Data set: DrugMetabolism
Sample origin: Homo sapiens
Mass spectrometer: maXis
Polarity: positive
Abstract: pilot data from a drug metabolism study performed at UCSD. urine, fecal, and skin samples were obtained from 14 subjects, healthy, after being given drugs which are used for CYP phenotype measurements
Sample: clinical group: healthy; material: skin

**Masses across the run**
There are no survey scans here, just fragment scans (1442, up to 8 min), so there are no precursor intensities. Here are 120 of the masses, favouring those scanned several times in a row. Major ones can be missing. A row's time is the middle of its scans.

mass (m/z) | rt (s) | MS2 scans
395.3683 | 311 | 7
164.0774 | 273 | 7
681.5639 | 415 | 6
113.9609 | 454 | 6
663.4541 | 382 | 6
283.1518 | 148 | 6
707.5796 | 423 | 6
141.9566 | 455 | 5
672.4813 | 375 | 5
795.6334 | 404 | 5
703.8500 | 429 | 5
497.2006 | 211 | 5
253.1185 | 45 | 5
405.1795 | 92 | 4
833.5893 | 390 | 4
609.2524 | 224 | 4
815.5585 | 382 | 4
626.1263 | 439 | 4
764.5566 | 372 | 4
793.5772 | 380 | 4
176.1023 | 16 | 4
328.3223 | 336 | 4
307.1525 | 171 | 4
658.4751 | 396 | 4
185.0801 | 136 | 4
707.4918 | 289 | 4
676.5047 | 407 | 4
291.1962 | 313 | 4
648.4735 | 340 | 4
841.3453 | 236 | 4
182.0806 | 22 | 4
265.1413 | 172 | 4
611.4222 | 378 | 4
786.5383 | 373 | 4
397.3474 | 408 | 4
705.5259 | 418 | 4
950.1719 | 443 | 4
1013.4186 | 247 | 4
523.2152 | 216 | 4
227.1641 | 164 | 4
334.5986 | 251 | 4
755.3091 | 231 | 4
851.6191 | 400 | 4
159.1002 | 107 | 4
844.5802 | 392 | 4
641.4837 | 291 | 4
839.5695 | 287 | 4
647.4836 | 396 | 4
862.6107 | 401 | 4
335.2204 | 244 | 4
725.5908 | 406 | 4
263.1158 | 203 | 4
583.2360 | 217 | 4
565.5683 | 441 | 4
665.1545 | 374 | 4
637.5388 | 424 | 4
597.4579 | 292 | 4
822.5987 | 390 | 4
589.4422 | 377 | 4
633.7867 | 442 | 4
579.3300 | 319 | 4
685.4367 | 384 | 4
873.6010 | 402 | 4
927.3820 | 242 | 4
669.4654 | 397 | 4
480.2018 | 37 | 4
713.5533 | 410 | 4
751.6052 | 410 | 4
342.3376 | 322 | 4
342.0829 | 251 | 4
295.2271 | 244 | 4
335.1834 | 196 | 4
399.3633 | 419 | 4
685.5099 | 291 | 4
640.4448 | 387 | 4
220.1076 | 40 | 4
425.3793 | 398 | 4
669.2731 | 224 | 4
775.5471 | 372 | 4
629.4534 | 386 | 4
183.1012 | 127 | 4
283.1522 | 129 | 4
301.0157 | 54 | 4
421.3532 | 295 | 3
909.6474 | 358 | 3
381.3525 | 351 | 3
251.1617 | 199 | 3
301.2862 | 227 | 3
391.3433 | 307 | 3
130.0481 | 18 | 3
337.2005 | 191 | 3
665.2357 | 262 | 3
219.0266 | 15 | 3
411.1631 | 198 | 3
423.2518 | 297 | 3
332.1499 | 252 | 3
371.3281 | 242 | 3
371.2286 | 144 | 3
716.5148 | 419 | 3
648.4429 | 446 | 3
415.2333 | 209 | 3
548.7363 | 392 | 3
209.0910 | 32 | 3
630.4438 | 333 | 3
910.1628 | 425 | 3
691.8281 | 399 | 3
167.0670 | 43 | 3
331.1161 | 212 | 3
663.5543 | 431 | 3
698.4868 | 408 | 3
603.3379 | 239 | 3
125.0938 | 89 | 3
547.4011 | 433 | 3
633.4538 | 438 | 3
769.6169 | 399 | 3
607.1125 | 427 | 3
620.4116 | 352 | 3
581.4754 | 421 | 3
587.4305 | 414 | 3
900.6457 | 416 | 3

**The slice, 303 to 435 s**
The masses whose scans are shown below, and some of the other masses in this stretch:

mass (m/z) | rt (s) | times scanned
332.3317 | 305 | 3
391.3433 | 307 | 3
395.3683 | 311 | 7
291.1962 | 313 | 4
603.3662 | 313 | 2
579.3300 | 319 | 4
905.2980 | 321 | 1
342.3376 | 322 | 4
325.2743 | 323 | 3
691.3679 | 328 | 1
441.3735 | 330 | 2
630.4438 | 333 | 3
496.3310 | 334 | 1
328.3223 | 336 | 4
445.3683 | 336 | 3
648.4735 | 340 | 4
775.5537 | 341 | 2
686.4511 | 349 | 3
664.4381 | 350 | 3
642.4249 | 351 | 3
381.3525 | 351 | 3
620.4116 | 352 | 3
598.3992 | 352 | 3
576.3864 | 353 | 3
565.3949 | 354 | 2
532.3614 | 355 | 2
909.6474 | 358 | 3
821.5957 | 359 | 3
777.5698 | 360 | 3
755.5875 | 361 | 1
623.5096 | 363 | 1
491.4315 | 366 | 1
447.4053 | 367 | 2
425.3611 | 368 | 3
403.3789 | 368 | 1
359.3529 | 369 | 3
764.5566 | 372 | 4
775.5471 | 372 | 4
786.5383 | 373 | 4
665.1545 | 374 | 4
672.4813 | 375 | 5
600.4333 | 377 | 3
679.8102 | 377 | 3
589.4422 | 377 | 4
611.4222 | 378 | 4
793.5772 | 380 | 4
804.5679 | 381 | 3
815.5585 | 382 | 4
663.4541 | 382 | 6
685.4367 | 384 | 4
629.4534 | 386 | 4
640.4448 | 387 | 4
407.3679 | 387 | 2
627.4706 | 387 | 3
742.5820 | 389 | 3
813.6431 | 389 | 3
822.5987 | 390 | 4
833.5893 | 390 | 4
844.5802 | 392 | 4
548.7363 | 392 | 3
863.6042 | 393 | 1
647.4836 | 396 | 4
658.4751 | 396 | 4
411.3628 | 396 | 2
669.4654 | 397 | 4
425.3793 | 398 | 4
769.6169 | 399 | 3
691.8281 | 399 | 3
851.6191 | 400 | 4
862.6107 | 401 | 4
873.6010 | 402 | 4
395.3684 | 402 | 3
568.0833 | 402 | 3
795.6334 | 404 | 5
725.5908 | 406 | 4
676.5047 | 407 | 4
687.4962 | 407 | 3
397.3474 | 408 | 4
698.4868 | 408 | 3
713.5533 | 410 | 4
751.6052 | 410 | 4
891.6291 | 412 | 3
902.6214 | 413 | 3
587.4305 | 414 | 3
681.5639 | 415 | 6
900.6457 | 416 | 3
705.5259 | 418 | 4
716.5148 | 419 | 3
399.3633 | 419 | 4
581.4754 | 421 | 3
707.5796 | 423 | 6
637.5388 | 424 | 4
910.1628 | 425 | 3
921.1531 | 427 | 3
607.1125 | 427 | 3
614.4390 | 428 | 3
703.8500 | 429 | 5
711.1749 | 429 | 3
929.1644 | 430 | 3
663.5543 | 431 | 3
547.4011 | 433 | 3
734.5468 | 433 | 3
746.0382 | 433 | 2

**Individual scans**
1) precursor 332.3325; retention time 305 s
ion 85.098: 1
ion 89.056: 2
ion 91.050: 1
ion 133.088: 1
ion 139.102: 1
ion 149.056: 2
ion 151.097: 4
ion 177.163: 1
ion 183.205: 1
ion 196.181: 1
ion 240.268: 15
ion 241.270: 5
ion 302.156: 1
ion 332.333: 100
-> Benzyl-dimethyl-tetradecylammonium, CCCCCCCCCCCCCC[N+](C)(C)Cc1ccccc1 or a close isomer (C23H42N, [M]+). (p = 0.93).
Assigned peaks:
  240.268 C16H34N+ loss of C7H8
  332.333 precursor

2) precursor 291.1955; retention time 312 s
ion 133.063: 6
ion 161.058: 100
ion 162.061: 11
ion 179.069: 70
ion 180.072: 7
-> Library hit: Octinoxate; C18H26O3; [M+H]+; CCCCC(CC)COC(=O)C=Cc1ccc(OC)cc1.
Assigned peaks:
  133.063 C9H9O+ (*C=Cc1ccc(OC)cc1)
  161.058 C10H9O2+ (*C(=O)C=Cc1ccc(OC)cc1)
  179.069 C10H11O3+ (*OC(=O)C=Cc1ccc(OC)cc1)

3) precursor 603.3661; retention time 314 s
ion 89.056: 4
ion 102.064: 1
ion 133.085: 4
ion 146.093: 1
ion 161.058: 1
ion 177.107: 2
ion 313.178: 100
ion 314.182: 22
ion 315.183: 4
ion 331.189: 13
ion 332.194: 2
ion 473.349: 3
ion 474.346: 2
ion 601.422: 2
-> Comes out with scan 2, and together they fit one molecule, C18H26O3, as [M+H]+ there and [2M+Na]+ here. That would make the ion C36H52NaO6+.

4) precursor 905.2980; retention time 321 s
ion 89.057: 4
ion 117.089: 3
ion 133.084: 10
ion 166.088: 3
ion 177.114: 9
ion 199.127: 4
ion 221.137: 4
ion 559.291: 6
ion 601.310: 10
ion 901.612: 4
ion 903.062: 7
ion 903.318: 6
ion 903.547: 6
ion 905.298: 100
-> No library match. No confident formula.

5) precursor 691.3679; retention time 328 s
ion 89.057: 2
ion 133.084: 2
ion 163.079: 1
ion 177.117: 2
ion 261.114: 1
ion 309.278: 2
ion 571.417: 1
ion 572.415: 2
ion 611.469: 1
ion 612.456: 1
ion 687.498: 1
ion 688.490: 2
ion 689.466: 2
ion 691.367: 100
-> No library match. No confident formula.

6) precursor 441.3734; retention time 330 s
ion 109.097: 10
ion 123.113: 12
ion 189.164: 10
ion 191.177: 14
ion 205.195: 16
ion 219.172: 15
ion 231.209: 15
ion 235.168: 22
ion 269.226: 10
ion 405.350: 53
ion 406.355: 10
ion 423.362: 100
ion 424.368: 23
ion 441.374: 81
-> The ion is C30H49O2+. (p = 1.00).
Assigned peaks:
  189.164 C14H21+
  191.177 C14H23+
  205.195 C15H25+
  219.172 C15H23O+
  231.209 C17H27+
  235.168 C15H23O2+
  269.226 C20H29+ loss of C10H20O2
  405.350 C30H45+ loss of 2 H2O
  423.362 C30H47O+ loss of H2O
  441.374 precursor

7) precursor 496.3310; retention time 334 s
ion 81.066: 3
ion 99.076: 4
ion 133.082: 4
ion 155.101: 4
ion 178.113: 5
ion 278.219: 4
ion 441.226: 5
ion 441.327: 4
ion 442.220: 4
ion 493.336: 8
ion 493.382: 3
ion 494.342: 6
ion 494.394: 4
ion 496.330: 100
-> Best ion formula, uncertain: C27H46NO7+. The call may need more than this one scan.

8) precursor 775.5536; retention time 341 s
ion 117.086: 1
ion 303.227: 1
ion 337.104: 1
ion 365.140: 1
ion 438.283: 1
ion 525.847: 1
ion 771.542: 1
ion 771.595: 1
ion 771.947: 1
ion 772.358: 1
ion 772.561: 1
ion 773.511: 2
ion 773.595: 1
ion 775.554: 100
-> Best ion formula, uncertain: C45H77NO7P+. What was isolated is the M+1 isotope of that ion.

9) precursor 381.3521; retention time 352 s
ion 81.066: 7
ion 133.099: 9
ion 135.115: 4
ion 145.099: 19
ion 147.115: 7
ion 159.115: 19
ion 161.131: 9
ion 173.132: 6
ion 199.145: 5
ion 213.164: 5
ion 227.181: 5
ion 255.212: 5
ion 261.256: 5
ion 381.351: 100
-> The ion is C28H45+. (p = 0.95).
Assigned peaks:
  133.099 C10H13+
  135.115 C10H15+
  145.099 C11H13+
  147.115 C11H15+
  159.115 C12H15+
  161.131 C12H17+
  173.132 C13H17+
  199.145 C15H19+ loss of C13H26
  213.164 C16H21+ loss of C12H24
  227.181 C17H23+ loss of C11H22
  255.212 C19H27+ loss of C9H18
  261.256 C19H33+ loss of C9H12
  381.351 precursor

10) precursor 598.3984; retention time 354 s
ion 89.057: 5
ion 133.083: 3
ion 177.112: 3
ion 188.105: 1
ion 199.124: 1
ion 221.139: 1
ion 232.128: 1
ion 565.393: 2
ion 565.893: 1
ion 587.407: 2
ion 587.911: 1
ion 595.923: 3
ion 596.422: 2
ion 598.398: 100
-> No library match. No confident formula.

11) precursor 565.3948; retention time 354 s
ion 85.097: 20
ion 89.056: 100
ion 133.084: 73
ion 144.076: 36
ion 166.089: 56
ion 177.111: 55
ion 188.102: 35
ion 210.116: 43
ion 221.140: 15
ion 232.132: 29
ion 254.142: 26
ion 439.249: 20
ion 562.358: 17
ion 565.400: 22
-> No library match. No confident formula.

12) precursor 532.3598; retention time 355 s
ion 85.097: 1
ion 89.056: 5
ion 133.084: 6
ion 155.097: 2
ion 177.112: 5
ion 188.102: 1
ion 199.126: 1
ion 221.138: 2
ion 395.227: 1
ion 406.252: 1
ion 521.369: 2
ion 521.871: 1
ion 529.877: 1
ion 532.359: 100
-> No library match. No confident formula.

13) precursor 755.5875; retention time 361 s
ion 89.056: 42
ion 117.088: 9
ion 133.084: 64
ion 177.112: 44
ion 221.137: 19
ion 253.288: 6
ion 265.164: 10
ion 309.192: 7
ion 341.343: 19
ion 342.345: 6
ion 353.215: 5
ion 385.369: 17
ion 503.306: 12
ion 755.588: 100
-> Tentatively CCCCCCCCCCCCCCCCCCOCCOCCOCCOCCOCCOCCOCCOCCOCCOCCOCCO or a related isomer (C40H82O12, [M+H]+). (p = 0.51). Class: Organooxygen compounds.
Possible structures for C40H82O12 [M+H]+ (probability):
  CCCCCCCCCCCCCCCCCCOCCOCCOCCOCCOCCOCCOCCOCCOCCOCCOCCO 38%
  not listed 62%
Assigned peaks:
  133.084 C6H13O3+
  177.112 C8H17O4+
  221.137 C10H21O5+
  253.288 C18H37+
  265.164 C12H25O6+
  309.192 C14H29O7+
  341.343 C22H45O2+
  353.215 C16H33O8+
  385.369 C24H49O3+
  503.306 C22H47O12+
  755.588 precursor

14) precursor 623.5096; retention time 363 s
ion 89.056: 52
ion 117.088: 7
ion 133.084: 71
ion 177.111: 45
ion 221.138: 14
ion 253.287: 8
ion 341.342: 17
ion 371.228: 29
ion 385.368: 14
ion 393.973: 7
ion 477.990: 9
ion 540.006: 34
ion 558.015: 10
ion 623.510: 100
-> C34H71O9+; most likely C34H70O9 as [M+H]+. No structure assigned. (p = 0.89). Class: Organooxygen compounds.
Possible structures for C34H70O9 [M+H]+ (probability):
  CCCCCCCCCCCCCCCCCCOCCOCCOCCOCCOCCOCCOCCOCCO 39%
  not listed 61%
Assigned peaks:
  253.287 C18H37+
  341.342 C22H45O2+
  371.228 C16H35O9+
  385.368 C24H49O3+
  623.510 precursor

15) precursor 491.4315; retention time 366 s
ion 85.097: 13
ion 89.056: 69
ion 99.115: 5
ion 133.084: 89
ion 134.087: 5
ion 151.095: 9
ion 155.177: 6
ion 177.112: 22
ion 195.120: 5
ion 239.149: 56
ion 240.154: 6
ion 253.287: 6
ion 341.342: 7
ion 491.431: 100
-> C28H59O6+; most likely C28H58O6 as [M+H]+. No structure assigned. (p = 0.99).
Possible structures for C28H58O6 [M+H]+ (probability):
  2-[2-[2-[2-(2-octadecoxyethoxy)ethoxy]ethoxy]ethoxy]ethanol, CCCCCCCCCCCCCCCCCCOCCOCCOCCOCCOCCO 46%
  not listed 54%
Assigned peaks:
  99.115 C7H15+
  151.095 C6H15O4+
  195.120 C8H19O5+
  239.149 C10H23O6+
  253.287 C18H37+
  341.342 C22H45O2+ loss of C6H14O4
  491.431 precursor

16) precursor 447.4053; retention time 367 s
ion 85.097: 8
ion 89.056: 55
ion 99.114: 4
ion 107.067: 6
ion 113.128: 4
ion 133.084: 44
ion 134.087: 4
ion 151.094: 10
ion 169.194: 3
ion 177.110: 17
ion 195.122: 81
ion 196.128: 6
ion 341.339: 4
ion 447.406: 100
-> C26H55O5+; most likely C26H54O5 as [M+H]+. No structure assigned. (p = 0.96).
Possible structures for C26H54O5 [M+H]+ (probability):
  2-[2-[2-(2-octadecoxyethoxy)ethoxy]ethoxy]ethanol, CCCCCCCCCCCCCCCCCCOCCOCCOCCOCCO 49%
  not listed 51%
Assigned peaks:
  151.094 C6H15O4+
  169.194 C12H25+
  195.122 C8H19O5+
  341.339 C22H45O2+ loss of C4H10O3
  447.406 precursor

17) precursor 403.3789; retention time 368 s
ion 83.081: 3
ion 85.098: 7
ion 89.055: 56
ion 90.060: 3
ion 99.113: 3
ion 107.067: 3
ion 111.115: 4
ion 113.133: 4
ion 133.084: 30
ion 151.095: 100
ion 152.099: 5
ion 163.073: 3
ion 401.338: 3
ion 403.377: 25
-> C24H51O4+; most likely C24H50O4 as [M+H]+. No structure assigned. (p = 0.96).
Possible structures for C24H50O4 [M+H]+ (probability):
  2-[2-(2-octadecoxyethoxy)ethoxy]ethanol, CCCCCCCCCCCCCCCCCCOCCOCCOCCO 50%
  not listed 50%
Assigned peaks:
  151.095 C6H15O4+
  403.377 precursor

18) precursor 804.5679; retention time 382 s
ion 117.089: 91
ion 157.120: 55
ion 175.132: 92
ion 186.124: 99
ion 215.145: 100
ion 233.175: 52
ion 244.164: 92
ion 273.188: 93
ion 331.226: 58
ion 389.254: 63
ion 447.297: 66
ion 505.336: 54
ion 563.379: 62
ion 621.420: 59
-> Best ion formula, uncertain: C45H79N3O7P+. Another ion of the same compound would help confirm this. (p = 0.59).
Assigned peaks:
  175.132 C9H19O3+
  244.164 C11H22N3O3+
  505.336 C25H50N2O6P+
  621.420 C36H62O6P+ loss of C9H17N3O

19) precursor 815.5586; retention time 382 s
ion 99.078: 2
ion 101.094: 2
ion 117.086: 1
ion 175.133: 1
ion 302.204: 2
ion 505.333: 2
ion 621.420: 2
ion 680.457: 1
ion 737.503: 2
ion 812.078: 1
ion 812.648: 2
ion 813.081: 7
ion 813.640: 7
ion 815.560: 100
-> Best ion formula, uncertain: C46H81NaO8P+. Another ion of the same compound would help confirm this.

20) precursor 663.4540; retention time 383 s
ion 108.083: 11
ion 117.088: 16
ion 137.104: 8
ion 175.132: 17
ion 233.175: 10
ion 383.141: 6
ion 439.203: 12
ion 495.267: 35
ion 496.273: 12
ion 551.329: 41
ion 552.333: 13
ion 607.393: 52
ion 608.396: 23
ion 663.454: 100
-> [M+H]+ of C42H63O4P. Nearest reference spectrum Tris(2,4-di-tert-butylphenyl)phosphate, CC(C)(C)c1ccc(OP(=O)(Oc2ccc(C(C)(C)C)cc2C(C)(C)C)Oc2ccc(C(C)(C)C)cc2C(C)(C)C)c(C(C)(C)C)c1; the fit is partial, so an isomer is as likely.
Assigned peaks:
  383.141 C22H24O4P+
  439.203 C26H32O4P+
  495.267 C30H40O4P+ loss of C12H24
  551.329 C34H48O4P+ loss of C8H16
  607.393 C38H56O4P+ loss of C4H8
  663.454 precursor

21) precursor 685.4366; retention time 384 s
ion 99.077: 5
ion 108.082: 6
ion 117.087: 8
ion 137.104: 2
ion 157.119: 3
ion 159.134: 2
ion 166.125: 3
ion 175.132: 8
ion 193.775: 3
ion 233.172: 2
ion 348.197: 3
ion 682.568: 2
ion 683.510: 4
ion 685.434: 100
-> Appears at about the same time as scan 20, and together they fit one molecule, C42H63O4P, as [M+H]+ there and [M+Na]+ here. That would make the ion C42H63NaO4P+.

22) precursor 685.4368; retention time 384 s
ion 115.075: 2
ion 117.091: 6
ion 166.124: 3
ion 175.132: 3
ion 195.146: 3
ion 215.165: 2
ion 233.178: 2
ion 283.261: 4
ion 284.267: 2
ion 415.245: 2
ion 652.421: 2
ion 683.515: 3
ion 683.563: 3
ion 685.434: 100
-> Comes out with scan 20, and the two masses fit one molecule, C42H63O4P, as [M+H]+ there and [M+Na]+ here. That would make the ion C42H63NaO4P+.

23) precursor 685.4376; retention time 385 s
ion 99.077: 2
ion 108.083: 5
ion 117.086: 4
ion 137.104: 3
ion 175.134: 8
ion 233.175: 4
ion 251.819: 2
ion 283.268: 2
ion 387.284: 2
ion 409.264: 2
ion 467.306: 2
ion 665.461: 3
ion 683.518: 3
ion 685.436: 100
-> Appears at about the same time as scan 20, and the two masses fit one molecule, C42H63O4P, as [M+H]+ there and [M+Na]+ here. That would make the ion C42H63NaO4P+.

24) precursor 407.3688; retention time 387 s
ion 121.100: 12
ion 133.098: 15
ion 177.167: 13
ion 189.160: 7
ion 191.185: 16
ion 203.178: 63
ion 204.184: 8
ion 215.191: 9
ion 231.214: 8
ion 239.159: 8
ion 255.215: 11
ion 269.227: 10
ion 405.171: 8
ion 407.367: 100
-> The ion is C30H47+. A better scan would help confirm this.

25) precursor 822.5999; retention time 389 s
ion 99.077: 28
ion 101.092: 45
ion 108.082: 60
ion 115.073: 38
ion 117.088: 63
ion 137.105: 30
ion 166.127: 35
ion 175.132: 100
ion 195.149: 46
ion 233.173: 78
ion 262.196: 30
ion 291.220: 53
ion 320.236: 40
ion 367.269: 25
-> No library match. No confident formula. Small ions: 108.082 C7H10N+.

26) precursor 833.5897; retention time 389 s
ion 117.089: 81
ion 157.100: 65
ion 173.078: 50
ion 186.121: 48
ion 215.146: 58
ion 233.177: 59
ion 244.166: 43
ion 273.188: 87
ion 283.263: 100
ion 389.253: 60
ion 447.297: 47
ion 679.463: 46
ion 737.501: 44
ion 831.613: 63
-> A weak lead: PC 40:7, C48H82NO8P, [M+H]+. What was isolated is the M+1 isotope of that ion. (p = 0.51)

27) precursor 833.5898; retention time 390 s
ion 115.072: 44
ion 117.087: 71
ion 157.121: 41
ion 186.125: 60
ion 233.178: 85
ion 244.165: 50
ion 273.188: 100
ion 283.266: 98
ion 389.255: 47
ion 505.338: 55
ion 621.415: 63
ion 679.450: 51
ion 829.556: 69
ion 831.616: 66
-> Best ion formula, uncertain: C48H83NO8P+. What was isolated is the M+1 isotope of that ion. (p = 0.55)

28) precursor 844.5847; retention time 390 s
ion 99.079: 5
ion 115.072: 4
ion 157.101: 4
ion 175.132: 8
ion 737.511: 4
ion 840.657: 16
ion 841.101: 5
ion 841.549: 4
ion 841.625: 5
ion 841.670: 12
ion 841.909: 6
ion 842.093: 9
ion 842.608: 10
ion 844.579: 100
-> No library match. No confident formula. Small ions: 157.101 C12H13+.

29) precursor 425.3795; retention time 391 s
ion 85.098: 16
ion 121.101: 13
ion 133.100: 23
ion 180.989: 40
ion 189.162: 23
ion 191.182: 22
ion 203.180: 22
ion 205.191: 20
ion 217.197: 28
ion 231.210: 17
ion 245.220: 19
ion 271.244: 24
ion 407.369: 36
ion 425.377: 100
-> Best ion formula, uncertain: C30H49O+.

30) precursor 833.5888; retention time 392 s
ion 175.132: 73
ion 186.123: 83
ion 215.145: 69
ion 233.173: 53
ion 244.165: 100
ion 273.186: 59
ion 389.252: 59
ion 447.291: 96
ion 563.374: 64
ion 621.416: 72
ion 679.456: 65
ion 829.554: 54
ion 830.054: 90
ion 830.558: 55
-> A weak lead: PC 40:7, C48H82NO8P, [M+H]+. What was isolated is the M+1 isotope of that ion. (p = 0.55)

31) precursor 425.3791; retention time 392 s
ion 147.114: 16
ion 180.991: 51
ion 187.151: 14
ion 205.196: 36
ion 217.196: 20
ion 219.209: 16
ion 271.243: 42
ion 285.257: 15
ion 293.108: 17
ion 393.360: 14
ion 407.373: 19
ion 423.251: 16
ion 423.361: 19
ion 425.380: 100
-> Best ion formula, uncertain: C30H49O+.

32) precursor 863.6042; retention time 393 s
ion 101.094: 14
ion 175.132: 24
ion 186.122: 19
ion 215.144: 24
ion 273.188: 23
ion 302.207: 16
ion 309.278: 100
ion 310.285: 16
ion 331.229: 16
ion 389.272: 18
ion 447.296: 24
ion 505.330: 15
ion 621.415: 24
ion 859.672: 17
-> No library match. No confident formula.

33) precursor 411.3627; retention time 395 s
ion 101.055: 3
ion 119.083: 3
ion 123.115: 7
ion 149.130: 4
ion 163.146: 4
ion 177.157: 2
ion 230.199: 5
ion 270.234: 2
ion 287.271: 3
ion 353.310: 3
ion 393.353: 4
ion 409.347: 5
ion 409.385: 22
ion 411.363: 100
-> Best ion formula, uncertain: C29H47O+. Possibly formed in the source.

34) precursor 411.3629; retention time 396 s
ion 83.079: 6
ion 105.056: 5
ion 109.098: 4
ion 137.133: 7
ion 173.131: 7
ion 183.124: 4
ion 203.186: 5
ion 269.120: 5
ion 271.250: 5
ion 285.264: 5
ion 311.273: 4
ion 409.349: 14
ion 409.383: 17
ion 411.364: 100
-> Best ion formula, uncertain: C29H47O+. A better scan would help confirm this.

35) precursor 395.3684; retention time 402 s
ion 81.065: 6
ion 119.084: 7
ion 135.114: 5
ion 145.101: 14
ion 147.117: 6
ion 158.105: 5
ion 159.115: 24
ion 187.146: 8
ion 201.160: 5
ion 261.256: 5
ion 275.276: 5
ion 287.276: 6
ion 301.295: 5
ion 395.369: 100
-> Best ion formula, uncertain: C29H47+. A better scan would help confirm this.

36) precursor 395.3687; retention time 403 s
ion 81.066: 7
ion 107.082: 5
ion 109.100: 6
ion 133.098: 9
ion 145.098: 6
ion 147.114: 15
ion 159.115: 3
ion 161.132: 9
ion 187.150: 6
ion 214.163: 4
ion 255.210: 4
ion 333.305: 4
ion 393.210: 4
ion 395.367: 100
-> Best ion formula, uncertain: C29H47+. A better scan would help confirm this.

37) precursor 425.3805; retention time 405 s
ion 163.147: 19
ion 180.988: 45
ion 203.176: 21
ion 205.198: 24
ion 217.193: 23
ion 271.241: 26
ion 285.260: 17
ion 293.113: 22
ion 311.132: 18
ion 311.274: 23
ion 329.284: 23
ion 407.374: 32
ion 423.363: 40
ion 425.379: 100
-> The ion is C30H49O+. A better scan would help confirm this.

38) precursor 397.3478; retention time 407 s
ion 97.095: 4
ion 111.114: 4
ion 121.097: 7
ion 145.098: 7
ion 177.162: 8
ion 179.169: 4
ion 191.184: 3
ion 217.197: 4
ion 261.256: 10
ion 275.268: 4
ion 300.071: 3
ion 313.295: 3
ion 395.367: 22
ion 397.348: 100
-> Best ion formula, uncertain: C28H45O+. A better scan would help confirm this.

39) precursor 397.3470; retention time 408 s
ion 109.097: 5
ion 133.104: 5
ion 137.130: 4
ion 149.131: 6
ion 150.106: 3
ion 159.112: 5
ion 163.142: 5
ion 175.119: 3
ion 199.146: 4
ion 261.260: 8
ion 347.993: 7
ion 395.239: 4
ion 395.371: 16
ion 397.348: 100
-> Best ion formula, uncertain: C28H45O+.

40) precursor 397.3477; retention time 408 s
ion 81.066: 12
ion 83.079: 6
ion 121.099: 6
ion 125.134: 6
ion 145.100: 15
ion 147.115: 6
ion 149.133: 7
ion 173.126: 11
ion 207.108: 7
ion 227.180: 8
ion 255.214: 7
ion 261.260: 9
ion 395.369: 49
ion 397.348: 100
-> Best ion formula, uncertain: C28H45O+. A better scan would help confirm this.

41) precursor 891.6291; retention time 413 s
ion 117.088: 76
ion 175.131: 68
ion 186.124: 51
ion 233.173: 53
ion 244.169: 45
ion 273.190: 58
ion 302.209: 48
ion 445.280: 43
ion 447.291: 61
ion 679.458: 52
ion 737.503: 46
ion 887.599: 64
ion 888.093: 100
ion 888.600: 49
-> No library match. No confident formula.

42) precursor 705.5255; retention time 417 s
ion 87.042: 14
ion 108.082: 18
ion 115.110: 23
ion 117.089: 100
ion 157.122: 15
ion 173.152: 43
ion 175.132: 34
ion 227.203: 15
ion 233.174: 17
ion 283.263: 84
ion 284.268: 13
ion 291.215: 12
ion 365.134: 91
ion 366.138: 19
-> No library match. No confident formula. Small ions: 108.082 C7H10N+.

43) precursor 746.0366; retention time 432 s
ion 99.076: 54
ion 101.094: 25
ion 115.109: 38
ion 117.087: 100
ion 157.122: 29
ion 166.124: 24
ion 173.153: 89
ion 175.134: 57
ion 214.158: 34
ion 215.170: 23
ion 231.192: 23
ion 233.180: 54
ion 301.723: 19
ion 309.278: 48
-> Ion C23H22BrFN9O14+; neutral C23H21BrFN9O14, RDBE 17; structure open.
Assigned peaks:
  157.122 C9H17O2+

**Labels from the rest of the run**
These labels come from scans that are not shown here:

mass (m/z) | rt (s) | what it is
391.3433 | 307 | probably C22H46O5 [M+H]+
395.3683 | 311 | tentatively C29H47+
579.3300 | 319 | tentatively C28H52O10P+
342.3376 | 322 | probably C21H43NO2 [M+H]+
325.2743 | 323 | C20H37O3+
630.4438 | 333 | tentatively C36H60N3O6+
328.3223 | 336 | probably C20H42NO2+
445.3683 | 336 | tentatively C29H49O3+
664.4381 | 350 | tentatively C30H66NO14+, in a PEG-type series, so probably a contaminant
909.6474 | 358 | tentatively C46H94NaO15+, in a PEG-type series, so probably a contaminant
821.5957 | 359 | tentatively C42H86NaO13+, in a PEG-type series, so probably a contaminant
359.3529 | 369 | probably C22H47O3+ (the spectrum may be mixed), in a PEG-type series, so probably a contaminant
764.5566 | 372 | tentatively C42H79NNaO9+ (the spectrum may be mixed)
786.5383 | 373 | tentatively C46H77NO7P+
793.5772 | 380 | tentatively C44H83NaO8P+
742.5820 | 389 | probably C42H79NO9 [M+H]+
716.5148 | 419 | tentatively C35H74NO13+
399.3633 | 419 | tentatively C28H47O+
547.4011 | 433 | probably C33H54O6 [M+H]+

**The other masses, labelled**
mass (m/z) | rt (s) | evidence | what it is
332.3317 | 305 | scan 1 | Benzyl-dimethyl-tetradecylammonium or an isomer, C23H42N [M]+, usually a lab contaminant
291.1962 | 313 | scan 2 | putatively Octinoxate, C18H26O3 [M+H]+, usually a lab contaminant
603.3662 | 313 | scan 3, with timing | probably [2M+Na]+ of the molecule that gives 291.1962 (putatively Octinoxate), usually a lab contaminant
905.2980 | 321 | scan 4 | unassigned
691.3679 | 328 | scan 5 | unassigned
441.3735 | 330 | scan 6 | C30H49O2+
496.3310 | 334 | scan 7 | tentatively C27H46NO7+
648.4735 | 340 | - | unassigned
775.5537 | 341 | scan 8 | perhaps an isotope peak of C45H77NO7P+
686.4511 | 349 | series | probably an ethoxylated polymer, one of a series 44.026 Da apart in neutral mass
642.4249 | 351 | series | probably an ethoxylated polymer, one of a series 44.026 Da apart in neutral mass
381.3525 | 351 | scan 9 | C28H45+
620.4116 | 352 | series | probably an ethoxylated polymer, one of a series 44.026 Da apart in neutral mass
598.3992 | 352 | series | probably an ethoxylated polymer, one of a series 44.026 Da apart in neutral mass
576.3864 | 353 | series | probably an ethoxylated polymer, one of a series 44.026 Da apart in neutral mass
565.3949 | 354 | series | probably an ethoxylated polymer, one of a series 44.026 Da apart in neutral mass
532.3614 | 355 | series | probably an ethoxylated polymer, one of a series 44.026 Da apart in neutral mass
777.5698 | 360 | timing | probably [M+Na]+ of the molecule that gives 755.5875 (C40H82O12), usually a lab contaminant
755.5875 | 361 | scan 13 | tentatively CCCCCCCCCCCCCCCCCCOCCOCCOCCOCCOCCOCCOCCOCCOCCOCCOCCO or an isomer, C40H82O12 [M+H]+, usually a lab contaminant
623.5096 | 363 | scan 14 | probably C34H70O9 [M+H]+, in a PEG-type series, so probably a contaminant
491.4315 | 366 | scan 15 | probably C28H58O6 [M+H]+, in a PEG-type series, so probably a contaminant
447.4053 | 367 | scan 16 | probably C26H54O5 [M+H]+, in a PEG-type series, so probably a contaminant
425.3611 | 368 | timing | probably [M+Na]+ of the molecule that gives 403.3789 (C24H50O4), in a PEG-type series, so probably a contaminant
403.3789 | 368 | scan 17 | probably C24H50O4 [M+H]+, in a PEG-type series, so probably a contaminant
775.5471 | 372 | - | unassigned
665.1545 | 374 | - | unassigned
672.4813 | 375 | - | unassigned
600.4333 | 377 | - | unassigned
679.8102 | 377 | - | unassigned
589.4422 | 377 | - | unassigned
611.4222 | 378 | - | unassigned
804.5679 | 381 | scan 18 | tentatively C45H79N3O7P+
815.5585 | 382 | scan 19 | tentatively C46H81NaO8P+
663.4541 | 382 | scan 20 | tentatively Tris(2,4-di-tert-butylphenyl)phosphate or an isomer, C42H63O4P [M+H]+, usually a lab contaminant
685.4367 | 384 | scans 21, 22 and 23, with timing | probably [M+Na]+ of the molecule that gives 663.4541 (tentatively Tris(2,4-di-tert-butylphenyl)phosphate or an isomer), usually a lab contaminant
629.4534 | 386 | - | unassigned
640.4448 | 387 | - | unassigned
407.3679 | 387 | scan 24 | probably C30H47+
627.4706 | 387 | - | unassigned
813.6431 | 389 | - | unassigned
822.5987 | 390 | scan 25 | unassigned
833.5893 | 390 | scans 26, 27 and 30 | perhaps an isotope peak of C48H83NO8P+
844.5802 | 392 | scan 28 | unassigned
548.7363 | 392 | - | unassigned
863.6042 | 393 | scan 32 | unassigned
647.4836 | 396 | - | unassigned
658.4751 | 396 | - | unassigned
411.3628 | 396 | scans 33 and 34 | tentatively C29H47O+
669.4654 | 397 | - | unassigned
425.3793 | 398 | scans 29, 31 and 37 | tentatively C30H49O+
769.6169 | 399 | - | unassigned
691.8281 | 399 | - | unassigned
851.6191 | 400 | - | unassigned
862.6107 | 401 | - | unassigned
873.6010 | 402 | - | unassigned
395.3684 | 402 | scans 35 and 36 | tentatively C29H47+
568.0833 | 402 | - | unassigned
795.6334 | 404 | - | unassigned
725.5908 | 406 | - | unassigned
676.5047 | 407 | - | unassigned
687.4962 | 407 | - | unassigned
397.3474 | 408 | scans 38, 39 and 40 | tentatively C28H45O+
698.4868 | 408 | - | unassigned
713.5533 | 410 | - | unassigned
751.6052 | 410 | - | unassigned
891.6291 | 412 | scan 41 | unassigned
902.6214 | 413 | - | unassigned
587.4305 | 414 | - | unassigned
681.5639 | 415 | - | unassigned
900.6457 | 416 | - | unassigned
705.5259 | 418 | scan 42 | unassigned
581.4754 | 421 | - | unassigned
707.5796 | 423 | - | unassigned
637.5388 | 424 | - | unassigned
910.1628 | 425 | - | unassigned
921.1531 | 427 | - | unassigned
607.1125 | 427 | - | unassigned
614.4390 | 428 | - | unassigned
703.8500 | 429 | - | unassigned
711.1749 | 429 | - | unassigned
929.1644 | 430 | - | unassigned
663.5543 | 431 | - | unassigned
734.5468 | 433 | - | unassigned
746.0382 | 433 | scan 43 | C23H22BrFN9O14+

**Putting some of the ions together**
- At 313 s, 2 masses probably come from one molecule, putatively Octinoxate (C18H26O3), usually a lab contaminant: 291.1962 [M+H]+ and 603.3662 [2M+Na]+.
- At 361 s, 2 masses probably come from one molecule, tentatively CCCCCCCCCCCCCCCCCCOCCOCCOCCOCCOCCOCCOCCOCCOCCOCCOCCO or an isomer (C40H82O12), usually a lab contaminant: 755.5875 [M+H]+ and 777.5698 [M+Na]+.
- At 368 s, 2 masses probably come from one molecule, C24H50O4, in a PEG-type series, so probably a contaminant: 403.3789 [M+H]+ and 425.3611 [M+Na]+.
- At 382 s, 2 masses probably come from one molecule, tentatively Tris(2,4-di-tert-butylphenyl)phosphate or an isomer (C42H63O4P), usually a lab contaminant: 663.4541 [M+H]+ and 685.4367 [M+Na]+.